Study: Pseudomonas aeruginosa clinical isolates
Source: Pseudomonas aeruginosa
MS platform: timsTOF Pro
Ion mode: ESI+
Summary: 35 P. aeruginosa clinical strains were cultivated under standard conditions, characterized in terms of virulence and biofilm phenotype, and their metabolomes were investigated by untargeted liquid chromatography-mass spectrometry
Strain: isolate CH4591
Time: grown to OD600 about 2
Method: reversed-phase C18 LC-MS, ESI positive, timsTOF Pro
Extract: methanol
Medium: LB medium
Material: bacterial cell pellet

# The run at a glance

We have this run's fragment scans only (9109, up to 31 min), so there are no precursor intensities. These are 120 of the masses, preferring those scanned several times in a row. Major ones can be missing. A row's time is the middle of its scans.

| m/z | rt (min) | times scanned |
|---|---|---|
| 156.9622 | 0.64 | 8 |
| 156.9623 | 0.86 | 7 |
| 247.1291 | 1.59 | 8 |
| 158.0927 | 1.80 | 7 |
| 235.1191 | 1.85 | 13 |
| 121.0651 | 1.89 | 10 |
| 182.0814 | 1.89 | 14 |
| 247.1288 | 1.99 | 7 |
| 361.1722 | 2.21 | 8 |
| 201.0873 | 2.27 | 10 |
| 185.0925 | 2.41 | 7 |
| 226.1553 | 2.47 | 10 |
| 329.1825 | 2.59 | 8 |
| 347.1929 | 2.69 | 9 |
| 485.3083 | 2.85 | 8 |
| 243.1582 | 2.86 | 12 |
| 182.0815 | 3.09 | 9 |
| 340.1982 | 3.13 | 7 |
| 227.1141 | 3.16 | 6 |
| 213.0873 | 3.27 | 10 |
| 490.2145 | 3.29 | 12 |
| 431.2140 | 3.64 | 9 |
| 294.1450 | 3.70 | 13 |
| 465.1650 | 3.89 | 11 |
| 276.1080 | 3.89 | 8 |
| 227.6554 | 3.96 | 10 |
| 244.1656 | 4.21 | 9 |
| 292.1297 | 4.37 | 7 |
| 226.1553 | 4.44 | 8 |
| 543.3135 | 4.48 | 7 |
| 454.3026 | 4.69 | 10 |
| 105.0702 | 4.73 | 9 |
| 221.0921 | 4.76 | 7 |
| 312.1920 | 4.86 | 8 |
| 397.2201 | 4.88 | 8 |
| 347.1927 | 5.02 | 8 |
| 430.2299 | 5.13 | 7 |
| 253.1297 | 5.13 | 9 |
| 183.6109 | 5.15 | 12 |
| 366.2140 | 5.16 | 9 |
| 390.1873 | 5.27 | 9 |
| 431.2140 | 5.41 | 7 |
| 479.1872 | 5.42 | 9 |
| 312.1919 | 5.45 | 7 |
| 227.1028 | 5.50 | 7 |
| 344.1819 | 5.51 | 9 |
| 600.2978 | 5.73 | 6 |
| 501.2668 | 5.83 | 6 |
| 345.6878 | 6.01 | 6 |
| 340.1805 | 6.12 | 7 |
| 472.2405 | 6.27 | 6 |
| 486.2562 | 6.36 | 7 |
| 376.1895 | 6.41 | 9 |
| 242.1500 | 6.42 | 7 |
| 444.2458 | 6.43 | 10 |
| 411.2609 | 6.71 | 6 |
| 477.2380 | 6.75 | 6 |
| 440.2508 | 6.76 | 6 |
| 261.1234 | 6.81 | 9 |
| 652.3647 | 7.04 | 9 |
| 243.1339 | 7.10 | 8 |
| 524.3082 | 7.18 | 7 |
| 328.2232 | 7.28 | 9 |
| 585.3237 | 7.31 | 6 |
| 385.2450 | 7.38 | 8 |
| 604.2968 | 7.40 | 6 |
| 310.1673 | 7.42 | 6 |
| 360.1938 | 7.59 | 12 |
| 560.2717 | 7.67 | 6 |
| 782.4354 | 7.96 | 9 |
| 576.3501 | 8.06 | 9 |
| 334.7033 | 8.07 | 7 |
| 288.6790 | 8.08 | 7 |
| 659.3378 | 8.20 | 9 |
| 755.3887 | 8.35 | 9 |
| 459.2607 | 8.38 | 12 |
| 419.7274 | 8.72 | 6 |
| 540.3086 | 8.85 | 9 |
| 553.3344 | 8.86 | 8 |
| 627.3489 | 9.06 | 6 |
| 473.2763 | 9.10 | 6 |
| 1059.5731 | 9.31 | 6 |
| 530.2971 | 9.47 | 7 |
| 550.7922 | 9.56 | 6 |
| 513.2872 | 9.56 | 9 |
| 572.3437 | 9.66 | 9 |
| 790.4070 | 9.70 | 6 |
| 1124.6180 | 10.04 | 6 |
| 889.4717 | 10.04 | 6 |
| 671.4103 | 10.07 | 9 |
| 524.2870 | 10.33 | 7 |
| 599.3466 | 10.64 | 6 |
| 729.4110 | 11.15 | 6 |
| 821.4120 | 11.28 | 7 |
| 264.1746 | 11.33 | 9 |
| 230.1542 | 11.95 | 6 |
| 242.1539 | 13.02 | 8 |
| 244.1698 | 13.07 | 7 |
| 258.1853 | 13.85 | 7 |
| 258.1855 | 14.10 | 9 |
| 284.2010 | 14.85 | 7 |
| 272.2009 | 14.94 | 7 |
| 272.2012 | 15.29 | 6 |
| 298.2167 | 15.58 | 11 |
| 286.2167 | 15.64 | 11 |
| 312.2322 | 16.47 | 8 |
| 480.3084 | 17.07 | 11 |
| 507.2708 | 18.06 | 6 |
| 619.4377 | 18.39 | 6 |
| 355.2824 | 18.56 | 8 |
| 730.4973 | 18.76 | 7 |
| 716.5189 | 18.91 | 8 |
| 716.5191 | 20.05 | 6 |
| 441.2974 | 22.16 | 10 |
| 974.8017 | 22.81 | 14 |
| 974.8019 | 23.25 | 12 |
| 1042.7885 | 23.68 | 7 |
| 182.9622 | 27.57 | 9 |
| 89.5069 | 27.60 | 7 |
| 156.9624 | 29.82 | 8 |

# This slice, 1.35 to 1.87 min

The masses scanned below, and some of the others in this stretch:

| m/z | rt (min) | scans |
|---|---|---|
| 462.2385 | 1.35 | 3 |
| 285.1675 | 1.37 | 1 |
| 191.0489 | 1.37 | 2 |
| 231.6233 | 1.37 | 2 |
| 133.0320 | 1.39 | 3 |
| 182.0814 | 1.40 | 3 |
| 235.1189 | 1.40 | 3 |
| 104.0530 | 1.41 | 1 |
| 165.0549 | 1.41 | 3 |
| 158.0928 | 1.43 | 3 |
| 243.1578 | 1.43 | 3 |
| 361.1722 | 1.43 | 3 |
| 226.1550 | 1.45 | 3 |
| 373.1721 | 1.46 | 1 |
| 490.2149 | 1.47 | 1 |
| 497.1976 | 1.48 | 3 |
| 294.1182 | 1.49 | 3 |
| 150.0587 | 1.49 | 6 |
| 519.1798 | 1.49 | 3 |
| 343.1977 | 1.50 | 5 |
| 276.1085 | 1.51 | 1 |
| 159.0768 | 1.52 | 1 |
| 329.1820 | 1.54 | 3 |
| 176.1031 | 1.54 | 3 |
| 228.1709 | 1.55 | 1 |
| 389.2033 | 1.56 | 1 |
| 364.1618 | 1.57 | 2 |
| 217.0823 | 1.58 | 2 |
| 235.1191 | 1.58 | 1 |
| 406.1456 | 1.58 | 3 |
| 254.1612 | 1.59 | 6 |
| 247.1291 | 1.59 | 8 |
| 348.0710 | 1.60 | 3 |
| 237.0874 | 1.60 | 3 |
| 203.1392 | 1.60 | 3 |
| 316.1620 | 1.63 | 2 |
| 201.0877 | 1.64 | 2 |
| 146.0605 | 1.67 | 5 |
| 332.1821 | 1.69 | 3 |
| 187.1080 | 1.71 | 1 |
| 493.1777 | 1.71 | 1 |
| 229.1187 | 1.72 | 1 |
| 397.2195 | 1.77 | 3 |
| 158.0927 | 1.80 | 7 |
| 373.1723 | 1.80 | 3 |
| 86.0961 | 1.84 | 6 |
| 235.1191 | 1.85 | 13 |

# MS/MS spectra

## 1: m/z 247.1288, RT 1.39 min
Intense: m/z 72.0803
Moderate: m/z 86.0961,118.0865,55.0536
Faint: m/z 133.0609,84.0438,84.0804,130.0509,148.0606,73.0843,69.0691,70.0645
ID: [M+H]+ of C10H18N2O5; probably Val-Glu, CC(C)C(N)C(=O)NC(CCC(=O)O)C(=O)O or a near isomer. Estimated probability 0.70. Likely class: Carboxylic acids and derivatives.

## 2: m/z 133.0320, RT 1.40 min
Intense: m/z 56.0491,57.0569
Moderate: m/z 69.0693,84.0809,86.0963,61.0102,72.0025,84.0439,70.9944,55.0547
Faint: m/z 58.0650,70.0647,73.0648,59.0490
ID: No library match. No confident formula. Low-mass fragments fit 73.0648 C4H9O+, 69.0693 C5H9+, 59.0490 C3H7O+, 56.0491 C3H6N+, 55.0547 C4H7+.

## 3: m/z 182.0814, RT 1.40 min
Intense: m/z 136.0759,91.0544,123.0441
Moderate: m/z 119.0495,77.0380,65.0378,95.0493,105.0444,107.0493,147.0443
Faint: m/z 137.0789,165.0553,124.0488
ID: Putatively Tyrosine (C9H11NO3, [M+H]+): NC(Cc1ccc(O)cc1)C(=O)O

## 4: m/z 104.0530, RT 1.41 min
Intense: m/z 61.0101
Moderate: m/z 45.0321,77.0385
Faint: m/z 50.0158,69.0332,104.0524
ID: Ion formula C4H10NS+; adduct and structure open. Possibly formed in the source. Estimated probability 0.96.

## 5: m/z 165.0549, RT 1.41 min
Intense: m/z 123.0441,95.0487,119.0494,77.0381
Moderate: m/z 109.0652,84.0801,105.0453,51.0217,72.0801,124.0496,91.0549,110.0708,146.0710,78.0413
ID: Appears at about the same time as scan 3, and the two masses fit one molecule, C9H11NO3, as [M+H]+ there and [M+H-NH3]+ here. From this scan alone: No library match. No confident formula. Precursor loses C2H2O to 123.0441, CH2O2 to 119.0494, C2H2O3 to 91.0549. Low-mass fragments fit 123.0441 C7H7O2+, 109.0652 C7H9O+, 105.0453 C6H5N2+, 91.0549 C7H7+, 77.0381 C6H5+.

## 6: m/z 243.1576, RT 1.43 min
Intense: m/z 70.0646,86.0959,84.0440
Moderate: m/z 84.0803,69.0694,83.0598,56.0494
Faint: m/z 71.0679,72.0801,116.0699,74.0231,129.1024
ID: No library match. No confident formula. Low-mass fragments fit 84.0803 C5H10N+, 70.0646 C4H8N+, 69.0694 C5H9+, 56.0494 C3H6N+. Possible markers: 84.0803 (lysine or pipecolate immonium), 70.0646 (proline immonium).

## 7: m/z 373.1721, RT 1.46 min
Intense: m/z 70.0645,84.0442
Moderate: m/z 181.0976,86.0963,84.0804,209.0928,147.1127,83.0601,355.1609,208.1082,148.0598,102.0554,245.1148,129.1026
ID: Tentatively Gln-Pro-Glu, NC(=O)CCC(N)C(=O)N1CCCC1C(=O)NC(CCC(=O)O)C(=O)O or a related isomer (C15H24N4O7, [M+H]+). Estimated probability 0.50.
Structure candidates for C15H24N4O7 [M+H]+, most likely first: Gln-Pro-Glu, NC(=O)CCC(N)C(=O)N1CCCC1C(=O)NC(CCC(=O)O)C(=O)O, p=0.37; something else, p=0.63

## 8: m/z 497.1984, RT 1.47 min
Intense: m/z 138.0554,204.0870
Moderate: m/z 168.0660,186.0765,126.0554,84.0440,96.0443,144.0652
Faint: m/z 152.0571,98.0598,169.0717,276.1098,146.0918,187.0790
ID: [M+H]+ of C19H32N2O13; probably (NAG)(NAM)-None, CC(=O)NC1C(OC2C(CO)OC(O)C(NC(C)=O)C2OC(C)C(=O)O)OC(CO)C(O)C1O or a near isomer. Estimated probability 0.76.
Structure candidates for C19H32N2O13 [M+H]+, most likely first: (NAG)(NAM)-None, CC(=O)NC1C(OC2C(CO)OC(O)C(NC(C)=O)C2OC(C)C(=O)O)OC(CO)C(O)C1O, p=0.12; beta-MurNAc-(1->4)-GlcpNAc, CC(=O)NC1C(O)OC(CO)C(OC2OC(CO)C(O)C(OC(C)C(=O)O)C2NC(C)=O)C1O, p=0.12; something else, p=0.76

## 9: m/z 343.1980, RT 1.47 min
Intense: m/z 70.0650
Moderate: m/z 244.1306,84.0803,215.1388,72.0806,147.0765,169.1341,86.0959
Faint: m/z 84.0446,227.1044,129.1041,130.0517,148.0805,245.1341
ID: Tentatively Val-Pro-Gln, CC(C)C(N)C(=O)N1CCCC1C(=O)NC(CCC(N)=O)C(=O)O or a related isomer (C15H26N4O5, [M+H]+). Estimated probability 0.52.
Structure candidates for C15H26N4O5 [M+H]+, most likely first: Val-Pro-Gln, CC(C)C(N)C(=O)N1CCCC1C(=O)NC(CCC(N)=O)C(=O)O, p=0.39; something else, p=0.61

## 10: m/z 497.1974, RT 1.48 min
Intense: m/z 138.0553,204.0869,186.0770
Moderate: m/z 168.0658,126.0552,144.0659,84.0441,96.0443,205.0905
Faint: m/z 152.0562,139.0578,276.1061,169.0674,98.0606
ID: (NAG)(NAM)-None, C19H32N2O13, [M+H]+, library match (level 2). SMILES CC(=O)NC1C(OC2C(CO)OC(O)C(NC(C)=O)C2OC(C)C(=O)O)OC(CO)C(O)C1O

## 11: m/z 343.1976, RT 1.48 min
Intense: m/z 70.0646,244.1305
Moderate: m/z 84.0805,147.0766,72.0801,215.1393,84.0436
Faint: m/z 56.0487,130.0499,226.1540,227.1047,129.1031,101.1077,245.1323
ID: Tentatively Val-Pro-Gln, CC(C)C(N)C(=O)N1CCCC1C(=O)NC(CCC(N)=O)C(=O)O or a related isomer (C15H26N4O5, [M+H]+). Estimated probability 0.52.
Structure candidates for C15H26N4O5 [M+H]+, most likely first: Val-Pro-Gln, CC(C)C(N)C(=O)N1CCCC1C(=O)NC(CCC(N)=O)C(=O)O, p=0.39; something else, p=0.61

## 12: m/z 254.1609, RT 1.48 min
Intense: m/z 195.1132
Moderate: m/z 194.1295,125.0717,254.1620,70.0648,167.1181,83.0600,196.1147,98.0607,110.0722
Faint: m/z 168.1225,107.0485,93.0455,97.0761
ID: Tentatively Verpacamide A, NC(N)=NCCCC1NC(=O)C2CCCN2C1=O or a related isomer (C11H19N5O2, [M+H]+). Estimated probability 0.50.
Structure candidates for C11H19N5O2 [M+H]+, most likely first: Verpacamide A, NC(N)=NCCCC1NC(=O)C2CCCN2C1=O, p=0.37; something else, p=0.63

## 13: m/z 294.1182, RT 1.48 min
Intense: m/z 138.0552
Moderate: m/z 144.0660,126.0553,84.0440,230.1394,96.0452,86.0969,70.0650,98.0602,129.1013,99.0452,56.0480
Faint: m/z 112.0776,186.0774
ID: [M+H]+ of C11H19NO8; best candidate, uncertain: N-Acetylmuramic Acid, CC(=O)NC1C(O)OC(CO)C(O)C1OC(C)C(=O)O. Estimated probability 0.57.
Structure candidates for C11H19NO8 [M+H]+, most likely first: N-Acetylmuramic Acid, CC(=O)NC1C(O)OC(CO)C(O)C1OC(C)C(=O)O, p=0.64; something else, p=0.36

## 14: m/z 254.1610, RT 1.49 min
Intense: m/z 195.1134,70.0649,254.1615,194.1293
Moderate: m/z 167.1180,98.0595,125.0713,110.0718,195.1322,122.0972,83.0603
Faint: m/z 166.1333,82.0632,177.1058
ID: Tentatively Verpacamide A, NC(N)=NCCCC1NC(=O)C2CCCN2C1=O or a related isomer (C11H19N5O2, [M+H]+). Estimated probability 0.51. Likely class: Carboxylic acids and derivatives.
Structure candidates for C11H19N5O2 [M+H]+, most likely first: Verpacamide A, NC(N)=NCCCC1NC(=O)C2CCCN2C1=O, p=0.38; something else, p=0.62

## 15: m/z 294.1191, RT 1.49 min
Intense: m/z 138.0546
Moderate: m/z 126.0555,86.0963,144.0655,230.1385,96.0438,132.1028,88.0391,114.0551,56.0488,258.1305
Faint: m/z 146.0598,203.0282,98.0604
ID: [M+H]+ of C11H19NO8; best candidate, uncertain: N-Acetylmuramic Acid, CC(=O)NC1C(O)OC(CO)C(O)C1OC(C)C(=O)O. Estimated probability 0.63.
Structure candidates for C11H19NO8 [M+H]+, most likely first: N-Acetylmuramic Acid, CC(=O)NC1C(O)OC(CO)C(O)C1OC(C)C(=O)O, p=0.68; something else, p=0.32

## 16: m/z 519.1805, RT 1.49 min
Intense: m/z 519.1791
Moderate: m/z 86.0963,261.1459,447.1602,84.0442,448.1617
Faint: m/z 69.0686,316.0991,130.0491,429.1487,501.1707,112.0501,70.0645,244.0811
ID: Appears at about the same time as scan 8, and the two masses fit one molecule, C19H32N2O13, as [M+H]+ there and [M+Na]+ here. Tentatively (NAG)(NAM)-None, CC(=O)NC1C(OC2C(CO)OC(O)C(NC(C)=O)C2OC(C)C(=O)O)OC(CO)C(O)C1O or a related isomer (C19H32N2O13, [M+Na]+). Estimated probability 0.58.
Structure candidates for C19H32N2O13 [M+Na]+, most likely first: (NAG)(NAM)-None, CC(=O)NC1C(OC2C(CO)OC(O)C(NC(C)=O)C2OC(C)C(=O)O)OC(CO)C(O)C1O, p=0.35; beta-MurNAc-(1->4)-GlcpNAc, CC(=O)NC1C(O)OC(CO)C(OC2OC(CO)C(O)C(OC(C)C(=O)O)C2NC(C)=O)C1O, p=0.10; CC(=O)NC1C(OC(=O)C(C)OC2C(O)C(CO)OC(O)C2NC(C)=O)OC(CO)C(O)C1O, p=0.03; something else, p=0.52

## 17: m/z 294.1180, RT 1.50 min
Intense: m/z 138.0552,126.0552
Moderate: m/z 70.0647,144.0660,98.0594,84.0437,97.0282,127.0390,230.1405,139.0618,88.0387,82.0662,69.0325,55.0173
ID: [M+H]+ of C11H19NO8; best candidate, uncertain: N-Acetylmuramic Acid, CC(=O)NC1C(O)OC(CO)C(O)C1OC(C)C(=O)O. Estimated probability 0.56.
Structure candidates for C11H19NO8 [M+H]+, most likely first: N-Acetylmuramic Acid, CC(=O)NC1C(O)OC(CO)C(O)C1OC(C)C(=O)O, p=0.63; something else, p=0.37

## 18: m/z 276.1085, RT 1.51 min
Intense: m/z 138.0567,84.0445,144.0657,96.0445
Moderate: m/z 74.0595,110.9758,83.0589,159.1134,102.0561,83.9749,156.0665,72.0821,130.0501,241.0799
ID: Ion formula probably C11H18NO7+.

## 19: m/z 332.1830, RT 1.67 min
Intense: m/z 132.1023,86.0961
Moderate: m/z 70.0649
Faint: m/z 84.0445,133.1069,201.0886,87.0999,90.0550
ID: Ion C14H26N3O6+, likely [M+H]+ of C14H25N3O6; structure open. Estimated probability 0.95.
Structure candidates for C14H25N3O6 [M+H]+, most likely first: Glu-Ala-Ile, CCC(C)C(NC(=O)C(C)NC(=O)C(N)CCC(=O)O)C(=O)O, p=0.06; Ala-Glu-Ile, CCC(C)C(NC(=O)C(CCC(=O)O)NC(=O)C(C)N)C(=O)O, p=0.05; something else, p=0.89

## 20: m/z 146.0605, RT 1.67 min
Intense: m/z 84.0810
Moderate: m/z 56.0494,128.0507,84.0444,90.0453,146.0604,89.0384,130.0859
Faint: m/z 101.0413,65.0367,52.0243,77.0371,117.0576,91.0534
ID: Ion formula probably C9H8NO+. Possibly formed in the source. Some main peaks are unassigned, so the spectrum may be mixed.

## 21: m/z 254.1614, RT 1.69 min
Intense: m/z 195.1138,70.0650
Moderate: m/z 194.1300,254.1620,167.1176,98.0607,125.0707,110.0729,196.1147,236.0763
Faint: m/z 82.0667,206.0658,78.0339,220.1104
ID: Tentatively Verpacamide A, NC(N)=NCCCC1NC(=O)C2CCCN2C1=O or a related isomer (C11H19N5O2, [M+H]+). Estimated probability 0.50.
Structure candidates for C11H19N5O2 [M+H]+, most likely first: Verpacamide A, NC(N)=NCCCC1NC(=O)C2CCCN2C1=O, p=0.37; something else, p=0.63

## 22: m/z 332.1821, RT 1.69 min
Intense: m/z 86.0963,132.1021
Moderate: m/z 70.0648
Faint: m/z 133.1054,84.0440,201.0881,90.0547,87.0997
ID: Ion C14H26N3O6+, likely [M+H]+ of C14H25N3O6; structure open. Estimated probability 0.96.
Structure candidates for C14H25N3O6 [M+H]+, most likely first: Glu-Ala-Ile, CCC(C)C(NC(=O)C(C)NC(=O)C(N)CCC(=O)O)C(=O)O, p=0.06; Ala-Glu-Ile, CCC(C)C(NC(=O)C(CCC(=O)O)NC(=O)C(C)N)C(=O)O, p=0.05; something else, p=0.89

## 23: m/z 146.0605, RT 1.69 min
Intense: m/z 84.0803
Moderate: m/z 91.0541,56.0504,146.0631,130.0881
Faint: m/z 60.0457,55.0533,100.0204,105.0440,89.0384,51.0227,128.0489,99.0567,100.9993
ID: Ion formula C9H8NO+; adduct and structure open. This scan alone may not settle the call. Some main peaks are unassigned, so the spectrum may be mixed.

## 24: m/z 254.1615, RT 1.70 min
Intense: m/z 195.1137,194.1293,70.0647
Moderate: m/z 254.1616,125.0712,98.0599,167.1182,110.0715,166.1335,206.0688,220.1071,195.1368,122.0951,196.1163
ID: Tentatively Verpacamide A, NC(N)=NCCCC1NC(=O)C2CCCN2C1=O or a related isomer (C11H19N5O2, [M+H]+). Estimated probability 0.51.
Structure candidates for C11H19N5O2 [M+H]+, most likely first: Verpacamide A, NC(N)=NCCCC1NC(=O)C2CCCN2C1=O, p=0.38; something else, p=0.62

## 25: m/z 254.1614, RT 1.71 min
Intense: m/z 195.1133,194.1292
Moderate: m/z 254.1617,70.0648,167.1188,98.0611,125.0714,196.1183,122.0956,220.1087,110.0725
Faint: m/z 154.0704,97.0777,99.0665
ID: Tentatively Verpacamide A, NC(N)=NCCCC1NC(=O)C2CCCN2C1=O or a related isomer (C11H19N5O2, [M+H]+). Estimated probability 0.51.
Structure candidates for C11H19N5O2 [M+H]+, most likely first: Verpacamide A, NC(N)=NCCCC1NC(=O)C2CCCN2C1=O, p=0.38; something else, p=0.62

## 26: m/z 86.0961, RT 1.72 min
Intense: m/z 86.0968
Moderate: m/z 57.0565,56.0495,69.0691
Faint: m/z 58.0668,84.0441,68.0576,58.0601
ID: Ion C5H12N+, likely [M+H]+ of C5H11N; structure open. This scan alone may not settle the call. Estimated probability 0.85.
Structure candidates for C5H11N [M+H]+, most likely first: pentan-2-imine, CCCC(C)=N, p=0.09; 2-methylbutan-1-imine, CCC(C)C=N, p=0.06; something else, p=0.85

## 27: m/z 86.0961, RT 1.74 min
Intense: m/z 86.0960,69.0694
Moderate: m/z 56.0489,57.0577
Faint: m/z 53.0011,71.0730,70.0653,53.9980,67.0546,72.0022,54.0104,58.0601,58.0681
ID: Ion C5H12N+, likely [M+H]+ of C5H11N; structure open. Estimated probability 0.71.
Structure candidates for C5H11N [M+H]+, most likely first: pentan-3-imine, CCC(=N)CC, p=0.08; 2-ethyl-3-methylaziridine, CCC1NC1C, p=0.03; pentan-2-imine, CCCC(C)=N, p=0.03; something else, p=0.86

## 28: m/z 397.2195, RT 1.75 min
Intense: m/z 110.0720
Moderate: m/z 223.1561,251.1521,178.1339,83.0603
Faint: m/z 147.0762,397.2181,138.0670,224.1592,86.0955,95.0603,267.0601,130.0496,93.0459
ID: Tentatively CCC(C)C(NC(=O)C(N)Cc1cnc[nH]1)C(=O)NC(CCC(N)=O)C(=O)O or a related isomer (C17H28N6O5, [M+H]+). Estimated probability 0.52.
Structure candidates for C17H28N6O5 [M+H]+, most likely first: CCC(C)C(NC(=O)C(N)Cc1cnc[nH]1)C(=O)NC(CCC(N)=O)C(=O)O, p=0.18; CC(C)CC(NC(=O)C(N)Cc1cnc[nH]1)C(=O)NC(CCC(N)=O)C(=O)O, p=0.10; something else, p=0.72

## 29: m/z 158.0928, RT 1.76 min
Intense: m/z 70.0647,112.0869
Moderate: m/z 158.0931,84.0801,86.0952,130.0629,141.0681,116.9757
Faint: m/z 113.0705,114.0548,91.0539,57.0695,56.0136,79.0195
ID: Ion C6H12N3O2+, likely [M+H]+ of C6H11N3O2; structure open. Estimated probability 0.81.

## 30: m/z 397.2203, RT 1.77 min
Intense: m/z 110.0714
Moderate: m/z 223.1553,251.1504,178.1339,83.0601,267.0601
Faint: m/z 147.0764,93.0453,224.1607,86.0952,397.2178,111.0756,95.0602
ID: Tentatively CCC(C)C(NC(=O)C(N)Cc1cnc[nH]1)C(=O)NC(CCC(N)=O)C(=O)O or a related isomer (C17H28N6O5, [M+H]+). Estimated probability 0.52.
Structure candidates for C17H28N6O5 [M+H]+, most likely first: CCC(C)C(NC(=O)C(N)Cc1cnc[nH]1)C(=O)NC(CCC(N)=O)C(=O)O, p=0.18; CC(C)CC(NC(=O)C(N)Cc1cnc[nH]1)C(=O)NC(CCC(N)=O)C(=O)O, p=0.10; something else, p=0.72

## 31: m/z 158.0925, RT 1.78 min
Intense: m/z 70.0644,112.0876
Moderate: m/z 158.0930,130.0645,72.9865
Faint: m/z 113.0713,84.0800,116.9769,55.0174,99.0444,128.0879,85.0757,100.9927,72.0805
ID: Ion C6H12N3O2+, likely [M+H]+ of C6H11N3O2; structure open. This scan alone may not settle the call. Estimated probability 0.74.

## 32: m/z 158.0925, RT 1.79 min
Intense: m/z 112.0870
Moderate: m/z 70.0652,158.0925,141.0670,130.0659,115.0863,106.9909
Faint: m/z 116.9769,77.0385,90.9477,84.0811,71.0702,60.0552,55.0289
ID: Ion C6H12N3O2+, likely [M+H]+ of C6H11N3O2; structure open. Estimated probability 0.83.
Structure candidates for C6H11N3O2 [M+H]+, most likely first: 2-amino-5-(cyanoamino)pentanoic acid, N#CNCCCC(N)C(=O)O, p=0.19; NC1=NCCCC(C(=O)O)N1, p=0.04; something else, p=0.77

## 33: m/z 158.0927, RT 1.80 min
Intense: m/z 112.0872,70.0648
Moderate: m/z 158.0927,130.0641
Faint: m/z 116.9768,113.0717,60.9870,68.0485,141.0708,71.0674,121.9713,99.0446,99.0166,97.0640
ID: Ion C6H12N3O2+, likely [M+H]+ of C6H11N3O2; structure open. Estimated probability 0.81. Likely class: Carboxylic acids and derivatives. This scan alone may not settle the call.
Structure candidates for C6H11N3O2 [M+H]+, most likely first: 2-amino-5-(cyanoamino)pentanoic acid, N#CNCCCC(N)C(=O)O, p=0.17; NC1=NCCCC(C(=O)O)N1, p=0.04; something else, p=0.79

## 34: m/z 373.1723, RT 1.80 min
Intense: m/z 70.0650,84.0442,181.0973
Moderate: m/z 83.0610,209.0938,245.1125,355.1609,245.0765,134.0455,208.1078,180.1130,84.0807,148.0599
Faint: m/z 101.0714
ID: Tentatively Gln-Pro-Glu, NC(=O)CCC(N)C(=O)N1CCCC1C(=O)NC(CCC(=O)O)C(=O)O or a related isomer (C15H24N4O7, [M+H]+). Estimated probability 0.51.
Structure candidates for C15H24N4O7 [M+H]+, most likely first: Gln-Pro-Glu, NC(=O)CCC(N)C(=O)N1CCCC1C(=O)NC(CCC(=O)O)C(=O)O, p=0.37; something else, p=0.63

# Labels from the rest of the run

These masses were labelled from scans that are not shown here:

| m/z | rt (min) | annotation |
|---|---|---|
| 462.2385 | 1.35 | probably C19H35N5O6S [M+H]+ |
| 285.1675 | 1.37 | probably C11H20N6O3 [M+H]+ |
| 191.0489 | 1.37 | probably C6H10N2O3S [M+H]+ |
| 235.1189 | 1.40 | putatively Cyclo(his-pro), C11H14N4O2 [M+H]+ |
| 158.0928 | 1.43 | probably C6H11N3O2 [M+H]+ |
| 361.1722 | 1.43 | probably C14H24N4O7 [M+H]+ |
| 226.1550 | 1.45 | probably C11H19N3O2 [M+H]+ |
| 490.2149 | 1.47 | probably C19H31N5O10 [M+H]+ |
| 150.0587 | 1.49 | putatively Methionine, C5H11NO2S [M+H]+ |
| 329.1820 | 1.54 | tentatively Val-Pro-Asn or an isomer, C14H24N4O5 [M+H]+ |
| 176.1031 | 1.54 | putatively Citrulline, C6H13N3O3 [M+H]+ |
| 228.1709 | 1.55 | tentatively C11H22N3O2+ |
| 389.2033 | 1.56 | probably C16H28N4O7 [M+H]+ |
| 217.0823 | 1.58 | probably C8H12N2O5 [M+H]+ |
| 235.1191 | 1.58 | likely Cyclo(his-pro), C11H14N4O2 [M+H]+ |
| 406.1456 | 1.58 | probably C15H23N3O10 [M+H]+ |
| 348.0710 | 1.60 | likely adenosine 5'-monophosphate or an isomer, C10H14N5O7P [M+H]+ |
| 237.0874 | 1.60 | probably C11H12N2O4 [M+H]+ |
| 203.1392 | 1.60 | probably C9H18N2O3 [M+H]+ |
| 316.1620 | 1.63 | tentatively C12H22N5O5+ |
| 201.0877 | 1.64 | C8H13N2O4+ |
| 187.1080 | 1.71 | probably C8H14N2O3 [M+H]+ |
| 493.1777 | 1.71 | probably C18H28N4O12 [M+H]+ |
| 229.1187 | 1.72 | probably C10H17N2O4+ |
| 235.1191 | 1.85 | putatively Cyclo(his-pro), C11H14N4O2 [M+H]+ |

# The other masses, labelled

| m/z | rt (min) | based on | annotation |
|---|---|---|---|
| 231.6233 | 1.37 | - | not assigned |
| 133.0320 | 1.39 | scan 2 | not assigned |
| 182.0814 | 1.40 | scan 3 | putatively Tyrosine, C9H11NO3 [M+H]+ |
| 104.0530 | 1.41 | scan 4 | C4H10NS+ |
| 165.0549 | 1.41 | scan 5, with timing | probably [M+H-NH3]+ of the molecule that gives 182.0814 (putatively Tyrosine) |
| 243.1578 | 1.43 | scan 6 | not assigned |
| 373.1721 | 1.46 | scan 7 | tentatively Gln-Pro-Glu or an isomer, C15H24N4O7 [M+H]+ |
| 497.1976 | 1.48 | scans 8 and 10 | likely (NAG)(NAM)-None or an isomer, C19H32N2O13 [M+H]+ |
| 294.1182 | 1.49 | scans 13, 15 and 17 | tentatively N-Acetylmuramic Acid, C11H19NO8 [M+H]+ |
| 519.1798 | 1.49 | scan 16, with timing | probably [M+Na]+ of the molecule that gives 497.1976 (likely (NAG)(NAM)-None or an isomer) |
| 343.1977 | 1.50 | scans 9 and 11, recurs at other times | tentatively Val-Pro-Gln or an isomer, C15H26N4O5 [M+H]+ (perhaps background, or a peak's tail) |
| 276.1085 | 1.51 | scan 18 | tentatively C11H18NO7+ |
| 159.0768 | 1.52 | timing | probably [M+H-NH3]+ of the molecule that gives 176.1031 (putatively Citrulline) |
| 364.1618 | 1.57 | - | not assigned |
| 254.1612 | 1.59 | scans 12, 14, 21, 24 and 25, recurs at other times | tentatively Verpacamide A or an isomer, C11H19N5O2 [M+H]+ (perhaps background, or a peak's tail) |
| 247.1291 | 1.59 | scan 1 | likely Val-Glu or an isomer, C10H18N2O5 [M+H]+ |
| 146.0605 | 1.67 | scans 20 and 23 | tentatively C9H8NO+ (the spectrum may be mixed) |
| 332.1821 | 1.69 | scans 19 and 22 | probably C14H25N3O6 [M+H]+ |
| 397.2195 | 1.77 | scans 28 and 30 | tentatively CCC(C)C(NC(=O)C(N)Cc1cnc[nH]1)C(=O)NC(CCC(N)=O)C(=O)O or an isomer, C17H28N6O5 [M+H]+ |
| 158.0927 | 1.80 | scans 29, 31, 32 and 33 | probably C6H11N3O2 [M+H]+ |
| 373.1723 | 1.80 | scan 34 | tentatively Gln-Pro-Glu or an isomer, C15H24N4O7 [M+H]+ |
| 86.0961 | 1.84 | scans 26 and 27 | probably C5H11N [M+H]+ |

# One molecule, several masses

- At 1.40 min, 2 masses probably come from one molecule, putatively Tyrosine (C9H11NO3): 182.0814 [M+H]+ and 165.0549 [M+H-NH3]+.
- At 1.48 min, 2 masses probably come from one molecule, likely (NAG)(NAM)-None or an isomer (C19H32N2O13): 497.1976 [M+H]+ and 519.1798 [M+Na]+.
- At 1.54 min, 2 masses probably come from one molecule, putatively Citrulline (C6H13N3O3): 176.1031 [M+H]+ and 159.0768 [M+H-NH3]+.